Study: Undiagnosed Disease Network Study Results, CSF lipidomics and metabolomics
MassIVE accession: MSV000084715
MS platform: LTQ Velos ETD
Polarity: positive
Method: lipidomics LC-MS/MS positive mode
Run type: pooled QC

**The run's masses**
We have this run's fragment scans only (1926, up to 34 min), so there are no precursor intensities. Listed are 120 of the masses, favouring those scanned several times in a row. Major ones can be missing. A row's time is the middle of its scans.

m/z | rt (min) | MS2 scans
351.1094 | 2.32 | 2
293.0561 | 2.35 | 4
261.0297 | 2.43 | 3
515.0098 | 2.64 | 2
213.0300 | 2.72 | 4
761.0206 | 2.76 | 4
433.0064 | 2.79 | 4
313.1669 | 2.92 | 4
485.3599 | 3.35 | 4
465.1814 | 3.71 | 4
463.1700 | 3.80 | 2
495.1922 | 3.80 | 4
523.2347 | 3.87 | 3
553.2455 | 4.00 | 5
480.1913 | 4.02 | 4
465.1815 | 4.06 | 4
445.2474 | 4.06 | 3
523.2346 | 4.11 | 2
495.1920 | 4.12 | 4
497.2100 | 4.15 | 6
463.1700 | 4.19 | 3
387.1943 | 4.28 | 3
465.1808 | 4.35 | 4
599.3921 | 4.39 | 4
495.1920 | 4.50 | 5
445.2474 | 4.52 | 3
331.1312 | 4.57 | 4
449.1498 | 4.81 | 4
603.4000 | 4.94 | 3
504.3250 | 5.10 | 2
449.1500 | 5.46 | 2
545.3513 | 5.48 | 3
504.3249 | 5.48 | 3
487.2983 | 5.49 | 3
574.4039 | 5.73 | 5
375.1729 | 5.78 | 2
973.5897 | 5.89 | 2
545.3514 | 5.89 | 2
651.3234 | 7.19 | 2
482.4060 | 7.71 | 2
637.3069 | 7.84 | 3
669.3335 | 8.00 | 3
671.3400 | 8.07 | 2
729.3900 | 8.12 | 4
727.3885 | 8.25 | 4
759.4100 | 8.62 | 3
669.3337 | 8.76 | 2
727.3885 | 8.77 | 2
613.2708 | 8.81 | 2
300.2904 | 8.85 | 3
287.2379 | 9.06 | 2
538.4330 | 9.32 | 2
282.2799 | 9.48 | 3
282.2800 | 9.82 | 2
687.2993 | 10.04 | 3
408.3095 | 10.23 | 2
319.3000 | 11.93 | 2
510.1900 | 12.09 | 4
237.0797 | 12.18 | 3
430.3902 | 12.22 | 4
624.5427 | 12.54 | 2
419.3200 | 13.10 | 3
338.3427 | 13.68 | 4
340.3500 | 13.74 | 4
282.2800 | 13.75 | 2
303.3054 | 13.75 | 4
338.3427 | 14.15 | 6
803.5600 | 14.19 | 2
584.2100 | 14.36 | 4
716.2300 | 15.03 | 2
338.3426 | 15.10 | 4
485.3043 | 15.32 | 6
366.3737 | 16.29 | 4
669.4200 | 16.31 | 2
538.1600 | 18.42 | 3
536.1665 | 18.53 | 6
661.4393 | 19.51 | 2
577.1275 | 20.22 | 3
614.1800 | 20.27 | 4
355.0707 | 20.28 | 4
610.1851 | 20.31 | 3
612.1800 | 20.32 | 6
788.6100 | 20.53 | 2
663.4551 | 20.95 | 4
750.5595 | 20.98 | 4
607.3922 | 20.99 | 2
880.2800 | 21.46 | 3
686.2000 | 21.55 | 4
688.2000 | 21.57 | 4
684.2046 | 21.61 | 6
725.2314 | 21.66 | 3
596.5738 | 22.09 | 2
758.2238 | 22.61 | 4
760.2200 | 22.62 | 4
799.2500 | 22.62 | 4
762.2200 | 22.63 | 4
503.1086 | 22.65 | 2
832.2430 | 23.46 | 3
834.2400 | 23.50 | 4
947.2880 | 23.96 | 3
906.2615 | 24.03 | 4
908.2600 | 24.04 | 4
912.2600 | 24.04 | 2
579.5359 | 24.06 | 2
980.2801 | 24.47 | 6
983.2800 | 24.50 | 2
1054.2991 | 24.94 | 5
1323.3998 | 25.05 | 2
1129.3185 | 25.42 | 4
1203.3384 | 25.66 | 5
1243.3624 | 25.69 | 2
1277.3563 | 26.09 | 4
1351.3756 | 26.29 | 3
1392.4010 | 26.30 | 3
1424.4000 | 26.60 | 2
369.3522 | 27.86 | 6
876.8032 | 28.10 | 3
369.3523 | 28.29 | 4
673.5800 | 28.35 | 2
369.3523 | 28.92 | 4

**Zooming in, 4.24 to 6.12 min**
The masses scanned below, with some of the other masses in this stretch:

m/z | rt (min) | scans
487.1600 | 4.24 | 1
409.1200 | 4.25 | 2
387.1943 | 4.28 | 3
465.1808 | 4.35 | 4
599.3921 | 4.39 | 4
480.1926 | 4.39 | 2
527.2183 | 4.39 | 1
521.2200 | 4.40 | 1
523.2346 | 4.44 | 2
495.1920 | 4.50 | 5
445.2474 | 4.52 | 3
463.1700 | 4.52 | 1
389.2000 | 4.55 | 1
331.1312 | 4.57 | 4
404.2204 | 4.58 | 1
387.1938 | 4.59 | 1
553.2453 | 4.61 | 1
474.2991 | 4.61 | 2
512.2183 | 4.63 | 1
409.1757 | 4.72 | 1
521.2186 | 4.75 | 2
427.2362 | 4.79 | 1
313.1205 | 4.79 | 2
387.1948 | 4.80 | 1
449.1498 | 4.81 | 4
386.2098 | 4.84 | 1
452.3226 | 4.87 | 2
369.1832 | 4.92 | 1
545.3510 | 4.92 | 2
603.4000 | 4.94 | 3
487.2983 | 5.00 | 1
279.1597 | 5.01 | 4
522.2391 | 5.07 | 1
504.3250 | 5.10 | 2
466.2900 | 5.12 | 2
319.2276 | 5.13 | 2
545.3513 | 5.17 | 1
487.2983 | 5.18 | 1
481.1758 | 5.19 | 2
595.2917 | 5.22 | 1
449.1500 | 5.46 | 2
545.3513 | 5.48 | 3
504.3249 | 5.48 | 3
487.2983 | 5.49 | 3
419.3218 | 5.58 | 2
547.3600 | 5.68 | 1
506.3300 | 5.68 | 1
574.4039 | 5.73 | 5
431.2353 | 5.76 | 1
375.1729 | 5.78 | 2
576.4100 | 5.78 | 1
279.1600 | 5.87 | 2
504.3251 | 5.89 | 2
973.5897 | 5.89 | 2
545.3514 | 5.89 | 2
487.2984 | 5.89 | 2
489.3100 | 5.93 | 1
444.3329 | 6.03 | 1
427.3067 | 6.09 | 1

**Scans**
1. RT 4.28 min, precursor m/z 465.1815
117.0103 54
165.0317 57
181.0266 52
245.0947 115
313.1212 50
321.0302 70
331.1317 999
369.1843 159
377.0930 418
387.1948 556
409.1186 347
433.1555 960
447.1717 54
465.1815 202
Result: Precursor loses CH4O to 433.1555, C4H8 to 409.1186. Formula candidates: C20H35O8P2+, score 0.72. Top candidate: [M+H]+ of C20H34O8P2. If C20H35O8P2+: peaks explained: 433.1555 C19H31O7P2+, 409.1186 C16H27O8P2+, 377.0930 C15H23O7P2+, 369.1843 C19H30O5P+, 321.0302 C11H15O7P2+, 245.0947 C11H18O4P+. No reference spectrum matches.

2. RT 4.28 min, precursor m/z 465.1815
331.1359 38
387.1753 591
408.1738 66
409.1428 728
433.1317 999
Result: Formula candidates: C21H29N4O6S+, score 0.14. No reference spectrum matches.

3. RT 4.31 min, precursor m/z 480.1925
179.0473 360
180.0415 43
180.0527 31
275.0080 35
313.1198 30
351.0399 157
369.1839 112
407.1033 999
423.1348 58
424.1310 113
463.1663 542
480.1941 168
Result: Precursor loses NH3 to 463.1663, C4H8 to 424.1310. No formula scored well. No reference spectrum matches.

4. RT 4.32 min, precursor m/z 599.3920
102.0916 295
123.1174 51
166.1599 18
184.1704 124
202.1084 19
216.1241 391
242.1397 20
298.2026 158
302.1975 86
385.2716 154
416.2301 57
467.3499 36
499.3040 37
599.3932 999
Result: Small ions: 123.1174 C9H15+, 102.0916 C5H12NO+. Formula candidates: C31H55N2O9+, score 0.35. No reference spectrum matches.

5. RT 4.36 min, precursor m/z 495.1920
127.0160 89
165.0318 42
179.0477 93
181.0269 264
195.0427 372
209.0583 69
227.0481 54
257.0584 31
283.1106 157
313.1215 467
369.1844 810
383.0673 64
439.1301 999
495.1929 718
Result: Precursor loses C4H8 to 439.1301. Formula candidates: C21H37O9P2+, score 0.84. Top candidate: [M+H]+ of C21H36O9P2. If C21H37O9P2+: assigned ions: 439.1301 C17H29O9P2+, 369.1844 C19H30O5P+, 313.1215 C15H22O5P+, 283.1106 C14H20O4P+, 195.0427 C6H12O5P+, 181.0269 C5H10O5P+. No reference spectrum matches.

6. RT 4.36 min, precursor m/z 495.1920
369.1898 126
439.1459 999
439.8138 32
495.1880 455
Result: Formula candidates: C22H31N4O7S+, score 0.12. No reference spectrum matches.

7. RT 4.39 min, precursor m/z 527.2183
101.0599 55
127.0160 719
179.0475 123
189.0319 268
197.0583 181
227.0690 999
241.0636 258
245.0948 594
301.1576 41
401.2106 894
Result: Assigned product ions: 401.2106 C20H34O6P+, 227.0690 C7H16O6P+, 127.0160 C2H8O4P+. Likely formula C22H40O10P2 ([M+H]+, ion C22H41O10P2+).
Possible structures for C22H40O10P2 [M+H]+ (probability): COP(=O)(OC)OCC(CO)(CO)COP(=O)(OC)Oc1ccc(C(C)(C)C)cc1C(C)(C)C (in silico) (0.14); something else (0.86)

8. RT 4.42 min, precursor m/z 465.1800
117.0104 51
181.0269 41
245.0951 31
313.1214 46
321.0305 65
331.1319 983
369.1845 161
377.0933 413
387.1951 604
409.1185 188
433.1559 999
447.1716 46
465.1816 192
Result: Precursor loses C4H8 to 409.1185. Formula candidates: C20H35O8P2+, score 0.33. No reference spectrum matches.

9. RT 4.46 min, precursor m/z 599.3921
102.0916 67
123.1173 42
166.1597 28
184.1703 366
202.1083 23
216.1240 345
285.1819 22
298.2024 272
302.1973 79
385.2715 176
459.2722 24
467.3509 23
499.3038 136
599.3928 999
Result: Small ions: 166.1597 C11H20N+, 123.1173 C9H15+, 102.0916 C5H12NO+. Formula candidates: C31H55N2O9+, score 0.33. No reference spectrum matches.

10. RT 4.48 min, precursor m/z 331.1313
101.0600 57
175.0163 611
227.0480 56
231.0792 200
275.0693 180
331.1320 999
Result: Precursor loses C4H8 to 275.0693. Assigned ions: 275.0693 C11H16O6P+, 231.0792 C10H16O4P+, 175.0163 C6H8O4P+. Ion formula probably C15H24O6P+.
Possible structures for C15H23O6P [M+H]+ (probability): CCCCOP(=O)(OCC1(CO)COC1)Oc1ccccc1 (in silico) (0.15); something else (0.85)

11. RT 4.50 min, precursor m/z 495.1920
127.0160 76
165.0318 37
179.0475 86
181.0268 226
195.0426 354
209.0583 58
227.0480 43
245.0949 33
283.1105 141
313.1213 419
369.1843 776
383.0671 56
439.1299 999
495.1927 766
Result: Precursor loses C4H8 to 439.1299. Formula candidates: C21H37O9P2+, score 0.84. Top candidate: [M+H]+ of C21H36O9P2. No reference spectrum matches.

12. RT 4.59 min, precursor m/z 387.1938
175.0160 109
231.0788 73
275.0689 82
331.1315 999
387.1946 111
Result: Precursor loses C4H8 to 331.1315. Formula candidates: C19H32O6P+, score 0.61; C24H28NaO3+, score 0.10. Top candidate: [M+H]+ of C19H31O6P. If C19H32O6P+: peaks explained: 331.1315 C15H24O6P+, 275.0689 C11H16O6P+, 231.0788 C10H16O4P+, 175.0160 C6H8O4P+. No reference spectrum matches.

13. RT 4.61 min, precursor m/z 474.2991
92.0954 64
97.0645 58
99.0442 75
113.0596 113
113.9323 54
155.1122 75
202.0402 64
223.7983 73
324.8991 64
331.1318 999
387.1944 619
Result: Small ions: 99.0442 C5H7O2+. Formula candidates: C24H45NO6P+, score 0.44. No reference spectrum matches.

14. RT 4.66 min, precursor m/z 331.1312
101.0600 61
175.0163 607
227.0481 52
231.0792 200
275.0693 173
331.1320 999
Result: Precursor loses C4H8 to 275.0693. Ion formula probably C15H24O6P+.
Possible structures for C15H23O6P [M+H]+ (probability): CCCCOP(=O)(OCC1(CO)COC1)Oc1ccccc1 (in silico) (0.15); something else (0.85)

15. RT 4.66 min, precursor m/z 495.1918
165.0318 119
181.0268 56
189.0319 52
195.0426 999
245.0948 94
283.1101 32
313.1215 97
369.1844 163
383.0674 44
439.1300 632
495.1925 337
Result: Precursor loses C4H8 to 439.1300. Formula candidates: C21H37O9P2+, score 0.87. Top candidate: [M+H]+ of C21H36O9P2. If C21H37O9P2+: fragments: 439.1300 C17H29O9P2+, 195.0426 C6H12O5P+. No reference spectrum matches.

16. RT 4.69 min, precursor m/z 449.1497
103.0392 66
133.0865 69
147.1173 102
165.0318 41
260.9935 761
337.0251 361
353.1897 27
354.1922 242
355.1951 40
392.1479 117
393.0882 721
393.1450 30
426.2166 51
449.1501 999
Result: Precursor loses C4H8 to 393.0882. Small ions: 147.1173 C11H15+, 133.0865 C6H13O3+, 103.0392 C4H7O3+. No formula scored well. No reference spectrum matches.

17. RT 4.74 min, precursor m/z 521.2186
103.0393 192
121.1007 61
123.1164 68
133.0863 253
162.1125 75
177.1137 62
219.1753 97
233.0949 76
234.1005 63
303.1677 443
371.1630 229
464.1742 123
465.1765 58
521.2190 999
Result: Small ions: 133.0863 C6H13O3+, 103.0393 C4H7O3+. Possible markers: 133.0863 (polyethylene glycol unit). No formula scored well. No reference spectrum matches.

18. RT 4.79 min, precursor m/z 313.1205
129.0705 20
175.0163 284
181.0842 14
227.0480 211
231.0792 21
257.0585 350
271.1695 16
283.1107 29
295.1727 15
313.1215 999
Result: Precursor loses C4H8 to 257.0585. Small ions: 129.0705 C10H9+. Formula candidates: C15H22O5P+, score 0.74; C20H18NaO2+, score 0.17. Top candidate: [M+H]+ of C15H21O5P. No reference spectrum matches.

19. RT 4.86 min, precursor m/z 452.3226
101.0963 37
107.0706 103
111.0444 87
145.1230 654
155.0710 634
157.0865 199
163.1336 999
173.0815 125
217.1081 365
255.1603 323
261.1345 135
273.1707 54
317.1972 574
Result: Peaks explained: 217.1081 C10H17O5+, 173.0815 C8H13O4+, 163.1336 C8H19O3+, 157.0865 C8H13O3+, 155.0710 C8H11O3+, 145.1230 C8H17O2+. Likely Bis[2-(2-butoxyethoxy)ethyl] hexandioate, CCCCOCCOCCOC(=O)CCCCC(=O)OCCOCCOCCCC (C22H42O8, [M+NH4]+).
Possible structures for C22H42O8 [M+NH4]+ (probability): Bis[2-(2-butoxyethoxy)ethyl] hexandioate, CCCCOCCOCCOC(=O)CCCCC(=O)OCCOCCOCCCC (0.72); bis[2-[2-(2-methylpropoxy)ethoxy]ethyl] hexanedioate, CC(C)COCCOCCOC(=O)CCCCC(=O)OCCOCCOCC(C)C (0.07); bis[2-(2-butoxyethoxy)ethyl] 3-methylpentanedioate, CCCCOCCOCCOC(=O)CC(C)CC(=O)OCCOCCOCCCC (0.03); something else (0.18)

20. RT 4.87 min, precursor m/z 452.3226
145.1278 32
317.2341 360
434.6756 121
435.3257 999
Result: Ion formula C22H46NO8+; adduct and structure open. This scan alone may not settle the call. Much of the strong signal is not assigned to this ion.

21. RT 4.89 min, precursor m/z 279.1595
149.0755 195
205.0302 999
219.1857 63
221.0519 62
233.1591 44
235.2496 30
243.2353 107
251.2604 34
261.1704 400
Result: Ion formula C16H23O4+; adduct and structure open. This scan alone may not settle the call. Much of the strong signal is not assigned to this ion.

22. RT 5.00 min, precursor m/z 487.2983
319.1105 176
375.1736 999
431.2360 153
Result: Precursor loses C4H8 to 431.2360. Peaks explained: 431.2360 C25H36O4P+, 375.1736 C21H28O4P+, 319.1105 C17H20O4P+. Tentatively CC(C)(C)c1cc2c(c(C(C)(C)C)c1)OP(=O)(O)Oc1c(cc(C(C)(C)C)cc1C(C)(C)C)C2 (C29H43O4P, [M+H]+). Likely class: Organic phosphoric acids and derivatives.
Possible structures for C29H43O4P [M+H]+ (probability): CC(C)(C)c1cc2c(c(C(C)(C)C)c1)OP(=O)(O)Oc1c(cc(C(C)(C)C)cc1C(C)(C)C)C2 (0.53); CC(C)(C)c1ccc2c(C(C)(C)C)c1Cc1c(C(C)(C)C)ccc(c1C(C)(C)C)OP(=O)(O)O2 (0.04); COP1(=O)Oc2c(cc(C(C)(C)C)cc2C(C)(C)C)-c2cc(C(C)(C)C)cc(C(C)(C)C)c2O1 (0.04); CC(C)(C)c1cc2c(c(C(C)(C)C)c1)Cc1c(cc(C(C)(C)C)cc1C(C)(C)C)OP(=O)(O)O2 (0.04); something else (0.35)

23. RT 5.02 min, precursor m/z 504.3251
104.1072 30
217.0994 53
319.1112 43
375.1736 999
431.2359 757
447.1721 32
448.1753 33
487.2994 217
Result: Precursor loses NH3 to 487.2994. Ion formula probably C29H47NO4P+.
Possible structures for C29H43O4P [M+NH4]+ (probability): CC(C)(C)c1cc2c(c(C(C)(C)C)c1)OP(=O)(O)Oc1c(cc(C(C)(C)C)cc1C(C)(C)C)C2 (0.47); something else (0.53)

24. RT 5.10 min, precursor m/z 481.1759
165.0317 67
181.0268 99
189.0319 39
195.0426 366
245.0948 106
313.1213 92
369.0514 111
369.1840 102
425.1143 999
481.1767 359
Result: Precursor loses C4H8 to 425.1143. Formula candidates: C20H35O9P2+, score 0.46; C25H31NaO6P+, score 0.23. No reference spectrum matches.

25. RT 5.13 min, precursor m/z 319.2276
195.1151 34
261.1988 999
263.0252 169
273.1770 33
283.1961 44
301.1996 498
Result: Ion formula C20H31O3+; adduct and structure open. This scan alone may not settle the call. Much of the strong signal is not assigned to this ion.

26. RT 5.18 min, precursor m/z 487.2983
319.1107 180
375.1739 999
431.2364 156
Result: Precursor loses C4H8 to 431.2364. Tentatively CC(C)(C)c1cc2c(c(C(C)(C)C)c1)OP(=O)(O)Oc1c(cc(C(C)(C)C)cc1C(C)(C)C)C2 (C29H43O4P, [M+H]+). Likely class: Organic phosphoric acids and derivatives.
Possible structures for C29H43O4P [M+H]+ (probability): CC(C)(C)c1cc2c(c(C(C)(C)C)c1)OP(=O)(O)Oc1c(cc(C(C)(C)C)cc1C(C)(C)C)C2 (0.54); CC(C)(C)c1ccc2c(C(C)(C)C)c1Cc1c(C(C)(C)C)ccc(c1C(C)(C)C)OP(=O)(O)O2 (0.04); COP1(=O)Oc2c(cc(C(C)(C)C)cc2C(C)(C)C)-c2cc(C(C)(C)C)cc(C(C)(C)C)c2O1 (0.04); CC(C)(C)c1cc2c(c(C(C)(C)C)c1)Cc1c(cc(C(C)(C)C)cc1C(C)(C)C)OP(=O)(O)O2 (0.04); something else (0.34)

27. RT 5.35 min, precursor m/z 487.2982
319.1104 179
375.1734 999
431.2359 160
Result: Precursor loses C4H8 to 431.2359. Peaks explained: 431.2359 C25H36O4P+, 375.1734 C21H28O4P+, 319.1104 C17H20O4P+. Tentatively CC(C)(C)c1cc2c(c(C(C)(C)C)c1)OP(=O)(O)Oc1c(cc(C(C)(C)C)cc1C(C)(C)C)C2 (C29H43O4P, [M+H]+). Likely class: Organic phosphoric acids and derivatives.
Possible structures for C29H43O4P [M+H]+ (probability): CC(C)(C)c1cc2c(c(C(C)(C)C)c1)OP(=O)(O)Oc1c(cc(C(C)(C)C)cc1C(C)(C)C)C2 (0.54); CC(C)(C)c1ccc2c(C(C)(C)C)c1Cc1c(C(C)(C)C)ccc(c1C(C)(C)C)OP(=O)(O)O2 (0.04); COP1(=O)Oc2c(cc(C(C)(C)C)cc2C(C)(C)C)-c2cc(C(C)(C)C)cc(C(C)(C)C)c2O1 (0.04); CC(C)(C)c1cc2c(c(C(C)(C)C)c1)Cc1c(cc(C(C)(C)C)cc1C(C)(C)C)OP(=O)(O)O2 (0.04); something else (0.34)

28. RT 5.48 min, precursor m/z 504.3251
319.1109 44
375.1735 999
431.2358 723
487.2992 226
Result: Appears at about the same time as scan 27, and together they fit one molecule, C29H43O4P, as [M+H]+ there and [M+NH4]+ here. The ion is then C29H47NO4P+.
Possible structures for C29H43O4P [M+NH4]+ (probability): CC(C)(C)c1cc2c(c(C(C)(C)C)c1)OP(=O)(O)Oc1c(cc(C(C)(C)C)cc1C(C)(C)C)C2 (0.47); something else (0.53)

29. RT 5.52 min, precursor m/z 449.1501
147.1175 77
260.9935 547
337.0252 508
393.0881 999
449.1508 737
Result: Precursor loses C4H8 to 393.0881. Small ions: 147.1175 C11H15+. Formula candidates: C19H31O8P2+, score 0.43; C24H27NaO5P+, score 0.09. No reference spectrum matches.

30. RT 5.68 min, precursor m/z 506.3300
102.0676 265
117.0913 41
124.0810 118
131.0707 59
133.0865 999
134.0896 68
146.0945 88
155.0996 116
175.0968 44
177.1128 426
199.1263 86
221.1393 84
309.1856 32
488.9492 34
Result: Small ions: 133.0865 C6H13O3+, 131.0707 C6H11O3+. Possible markers: 133.0865 (polyethylene glycol unit). No formula scored well. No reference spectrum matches.

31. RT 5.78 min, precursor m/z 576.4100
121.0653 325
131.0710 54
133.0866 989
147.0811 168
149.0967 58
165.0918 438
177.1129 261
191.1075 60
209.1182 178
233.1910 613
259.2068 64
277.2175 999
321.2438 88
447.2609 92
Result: Fragment formulas: 277.2175 C18H29O2+, 233.1910 C16H25O+, 177.1129 C8H17O4+, 165.0918 C10H13O2+, 133.0866 C6H13O3+, 121.0653 C8H9O+. Tentatively Anapoe-X-114, CC(C)(C)CC(C)(C)c1ccc(OCCOCCOCCOCCOCCOCCOCCOCCO)cc1 (C30H54O9, [M+NH4]+). Likely class: Benzene and substituted derivatives.
Possible structures for C30H54O9 [M+NH4]+ (probability): Anapoe-X-114, CC(C)(C)CC(C)(C)c1ccc(OCCOCCOCCOCCOCCOCCOCCOCCO)cc1 (0.61); something else (0.39)

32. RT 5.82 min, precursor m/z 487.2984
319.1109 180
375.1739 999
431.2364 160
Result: Precursor loses C4H8 to 431.2364. Tentatively CC(C)(C)c1cc2c(c(C(C)(C)C)c1)OP(=O)(O)Oc1c(cc(C(C)(C)C)cc1C(C)(C)C)C2 (C29H43O4P, [M+H]+). Likely class: Organic phosphoric acids and derivatives.
Possible structures for C29H43O4P [M+H]+ (probability): CC(C)(C)c1cc2c(c(C(C)(C)C)c1)OP(=O)(O)Oc1c(cc(C(C)(C)C)cc1C(C)(C)C)C2 (0.54); CC(C)(C)c1ccc2c(C(C)(C)C)c1Cc1c(C(C)(C)C)ccc(c1C(C)(C)C)OP(=O)(O)O2 (0.04); COP1(=O)Oc2c(cc(C(C)(C)C)cc2C(C)(C)C)-c2cc(C(C)(C)C)cc(C(C)(C)C)c2O1 (0.04); CC(C)(C)c1cc2c(c(C(C)(C)C)c1)Cc1c(cc(C(C)(C)C)cc1C(C)(C)C)OP(=O)(O)O2 (0.04); something else (0.34)

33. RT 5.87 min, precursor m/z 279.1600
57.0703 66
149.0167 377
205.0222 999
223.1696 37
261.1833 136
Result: Ion formula C16H23O4+; adduct and structure open. This scan alone may not settle the call. Much of the strong signal is not assigned to this ion.

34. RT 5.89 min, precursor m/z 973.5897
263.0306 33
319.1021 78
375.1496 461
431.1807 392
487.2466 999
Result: Elutes with scan 32, and the two masses fit one molecule, C29H43O4P, as [M+H]+ there and [2M+H]+ here. The ion is then C58H87O8P2+.

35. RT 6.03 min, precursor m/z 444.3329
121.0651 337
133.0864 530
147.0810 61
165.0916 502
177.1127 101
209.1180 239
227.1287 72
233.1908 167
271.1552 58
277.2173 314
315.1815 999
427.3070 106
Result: Precursor loses NH3 to 427.3070. Assigned ions: 315.1815 C16H27O6+, 165.0916 C10H13O2+, 121.0651 C8H9O+. Likely CC(C)(C)CC(C)(C)c1ccc(OCCOCCOCCOCCOCCO)cc1 (C24H42O6, [M+NH4]+). Likely class: Benzene and substituted derivatives.
Possible structures for C24H42O6 [M+NH4]+ (probability): CC(C)(C)CC(C)(C)c1ccc(OCCOCCOCCOCCOCCO)cc1 (0.71); CCCCCC(C)(C)c1ccc(OCCOCCOCCOCCOCCO)cc1 (0.04); something else (0.25)

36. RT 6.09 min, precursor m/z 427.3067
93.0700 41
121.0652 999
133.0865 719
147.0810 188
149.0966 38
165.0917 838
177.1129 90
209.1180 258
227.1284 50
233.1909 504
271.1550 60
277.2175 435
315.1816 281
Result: Elutes with scan 35, and together they fit one molecule, C24H42O6, as [M+NH4]+ there and [M+H]+ here. Fragments: 315.1816 C16H27O6+, 277.2175 C18H29O2+, 233.1909 C16H25O+, 209.1180 C12H17O3+, 165.0917 C10H13O2+, 121.0652 C8H9O+. Tentatively CC(C)(C)CC(C)(C)c1ccc(OCCOCCOCCOCCOCCO)cc1 (C24H42O6, [M+H]+).
Possible structures for C24H42O6 [M+H]+ (probability): CC(C)(C)CC(C)(C)c1ccc(OCCOCCOCCOCCOCCO)cc1 (0.69); CCCCCC(C)(C)c1ccc(OCCOCCOCCOCCOCCO)cc1 (0.04); something else (0.27)

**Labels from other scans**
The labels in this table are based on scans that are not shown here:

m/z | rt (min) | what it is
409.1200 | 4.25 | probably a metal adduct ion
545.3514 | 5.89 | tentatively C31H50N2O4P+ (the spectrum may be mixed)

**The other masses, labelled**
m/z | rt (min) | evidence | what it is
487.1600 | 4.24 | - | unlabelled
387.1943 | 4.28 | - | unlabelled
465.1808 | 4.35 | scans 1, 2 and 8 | unlabelled
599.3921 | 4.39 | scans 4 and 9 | unlabelled
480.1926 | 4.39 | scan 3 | unlabelled
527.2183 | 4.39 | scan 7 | probably C22H40O10P2 [M+H]+
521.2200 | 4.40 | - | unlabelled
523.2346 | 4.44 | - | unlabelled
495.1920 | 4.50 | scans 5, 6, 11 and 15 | unlabelled
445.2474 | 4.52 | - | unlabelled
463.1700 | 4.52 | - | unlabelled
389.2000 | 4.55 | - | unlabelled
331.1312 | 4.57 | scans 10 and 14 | tentatively C15H24O6P+
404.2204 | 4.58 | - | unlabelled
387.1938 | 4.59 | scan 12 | unlabelled
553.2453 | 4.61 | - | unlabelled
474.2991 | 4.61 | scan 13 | unlabelled
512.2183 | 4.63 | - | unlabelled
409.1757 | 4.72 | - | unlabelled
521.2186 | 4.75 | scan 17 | unlabelled
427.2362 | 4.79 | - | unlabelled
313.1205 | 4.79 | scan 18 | unlabelled
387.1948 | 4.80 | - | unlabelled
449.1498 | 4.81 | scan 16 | unlabelled
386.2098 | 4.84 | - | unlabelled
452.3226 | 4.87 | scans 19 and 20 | likely Bis[2-(2-butoxyethoxy)ethyl] hexandioate, C22H42O8 [M+NH4]+, usually a lab contaminant
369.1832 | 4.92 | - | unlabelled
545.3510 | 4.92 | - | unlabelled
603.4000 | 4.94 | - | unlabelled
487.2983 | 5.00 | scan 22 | tentatively CC(C)(C)c1cc2c(c(C(C)(C)C)c1)OP(=O)(O)Oc1c(cc(C(C)(C)C)cc1C(C)(C)C)C2, C29H43O4P [M+H]+, usually a lab contaminant
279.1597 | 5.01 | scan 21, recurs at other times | probably C16H23O4+ (the spectrum may be mixed) (perhaps background, or a peak's tail)
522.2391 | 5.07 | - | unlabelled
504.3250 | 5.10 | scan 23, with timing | probably [M+NH4]+ of the molecule that gives 487.2983 (C29H43O4P), usually a lab contaminant
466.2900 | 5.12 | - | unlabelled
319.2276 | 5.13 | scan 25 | probably C20H31O3+ (the spectrum may be mixed)
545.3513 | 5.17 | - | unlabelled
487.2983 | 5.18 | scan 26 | tentatively CC(C)(C)c1cc2c(c(C(C)(C)C)c1)OP(=O)(O)Oc1c(cc(C(C)(C)C)cc1C(C)(C)C)C2, C29H43O4P [M+H]+, usually a lab contaminant
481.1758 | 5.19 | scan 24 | unlabelled
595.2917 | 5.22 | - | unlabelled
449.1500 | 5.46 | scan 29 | unlabelled
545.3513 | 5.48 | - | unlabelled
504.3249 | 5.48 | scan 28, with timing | probably [M+NH4]+ of the molecule that gives 487.2983 (C29H43O4P), usually a lab contaminant
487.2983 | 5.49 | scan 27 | tentatively CC(C)(C)c1cc2c(c(C(C)(C)C)c1)OP(=O)(O)Oc1c(cc(C(C)(C)C)cc1C(C)(C)C)C2, C29H43O4P [M+H]+, usually a lab contaminant
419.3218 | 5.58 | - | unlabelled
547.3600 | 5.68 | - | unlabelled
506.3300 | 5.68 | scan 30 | unlabelled
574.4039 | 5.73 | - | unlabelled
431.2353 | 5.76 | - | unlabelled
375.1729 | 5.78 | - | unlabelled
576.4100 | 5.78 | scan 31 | tentatively Anapoe-X-114, C30H54O9 [M+NH4]+, usually a lab contaminant
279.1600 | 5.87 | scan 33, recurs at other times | probably C16H23O4+ (the spectrum may be mixed) (perhaps background, or a peak's tail)
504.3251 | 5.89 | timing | probably [M+NH4]+ of the molecule that gives 487.2984 (C29H43O4P), usually a lab contaminant
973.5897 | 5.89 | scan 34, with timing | probably [2M+H]+ of the molecule that gives 487.2984 (C29H43O4P), usually a lab contaminant
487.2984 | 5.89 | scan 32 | tentatively CC(C)(C)c1cc2c(c(C(C)(C)C)c1)OP(=O)(O)Oc1c(cc(C(C)(C)C)cc1C(C)(C)C)C2, C29H43O4P [M+H]+, usually a lab contaminant
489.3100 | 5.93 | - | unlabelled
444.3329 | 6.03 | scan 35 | likely CC(C)(C)CC(C)(C)c1ccc(OCCOCCOCCOCCOCCO)cc1, C24H42O6 [M+NH4]+, usually a lab contaminant
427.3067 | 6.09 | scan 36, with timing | probably [M+H]+ of the molecule that gives 444.3329 (likely CC(C)(C)CC(C)(C)c1ccc(OCCOCCOCCOCCOCCO)cc1), usually a lab contaminant

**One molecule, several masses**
- At 5.18 min, 2 masses probably come from one molecule, tentatively CC(C)(C)c1cc2c(c(C(C)(C)C)c1)OP(=O)(O)Oc1c(cc(C(C)(C)C)cc1C(C)(C)C)C2 (C29H43O4P), usually a lab contaminant: 487.2983 [M+H]+ and 504.3250 [M+NH4]+.
- At 5.49 min, 2 masses probably come from one molecule, tentatively CC(C)(C)c1cc2c(c(C(C)(C)C)c1)OP(=O)(O)Oc1c(cc(C(C)(C)C)cc1C(C)(C)C)C2 (C29H43O4P), usually a lab contaminant: 487.2983 [M+H]+ and 504.3249 [M+NH4]+.
- At 5.89 min, 3 masses probably come from one molecule, tentatively CC(C)(C)c1cc2c(c(C(C)(C)C)c1)OP(=O)(O)Oc1c(cc(C(C)(C)C)cc1C(C)(C)C)C2 (C29H43O4P), usually a lab contaminant: 487.2984 [M+H]+, 504.3251 [M+NH4]+ and 973.5897 [2M+H]+.
- At 6.03 min, 2 masses probably come from one molecule, likely CC(C)(C)CC(C)(C)c1ccc(OCCOCCOCCOCCOCCO)cc1 (C24H42O6), usually a lab contaminant: 444.3329 [M+NH4]+ and 427.3067 [M+H]+.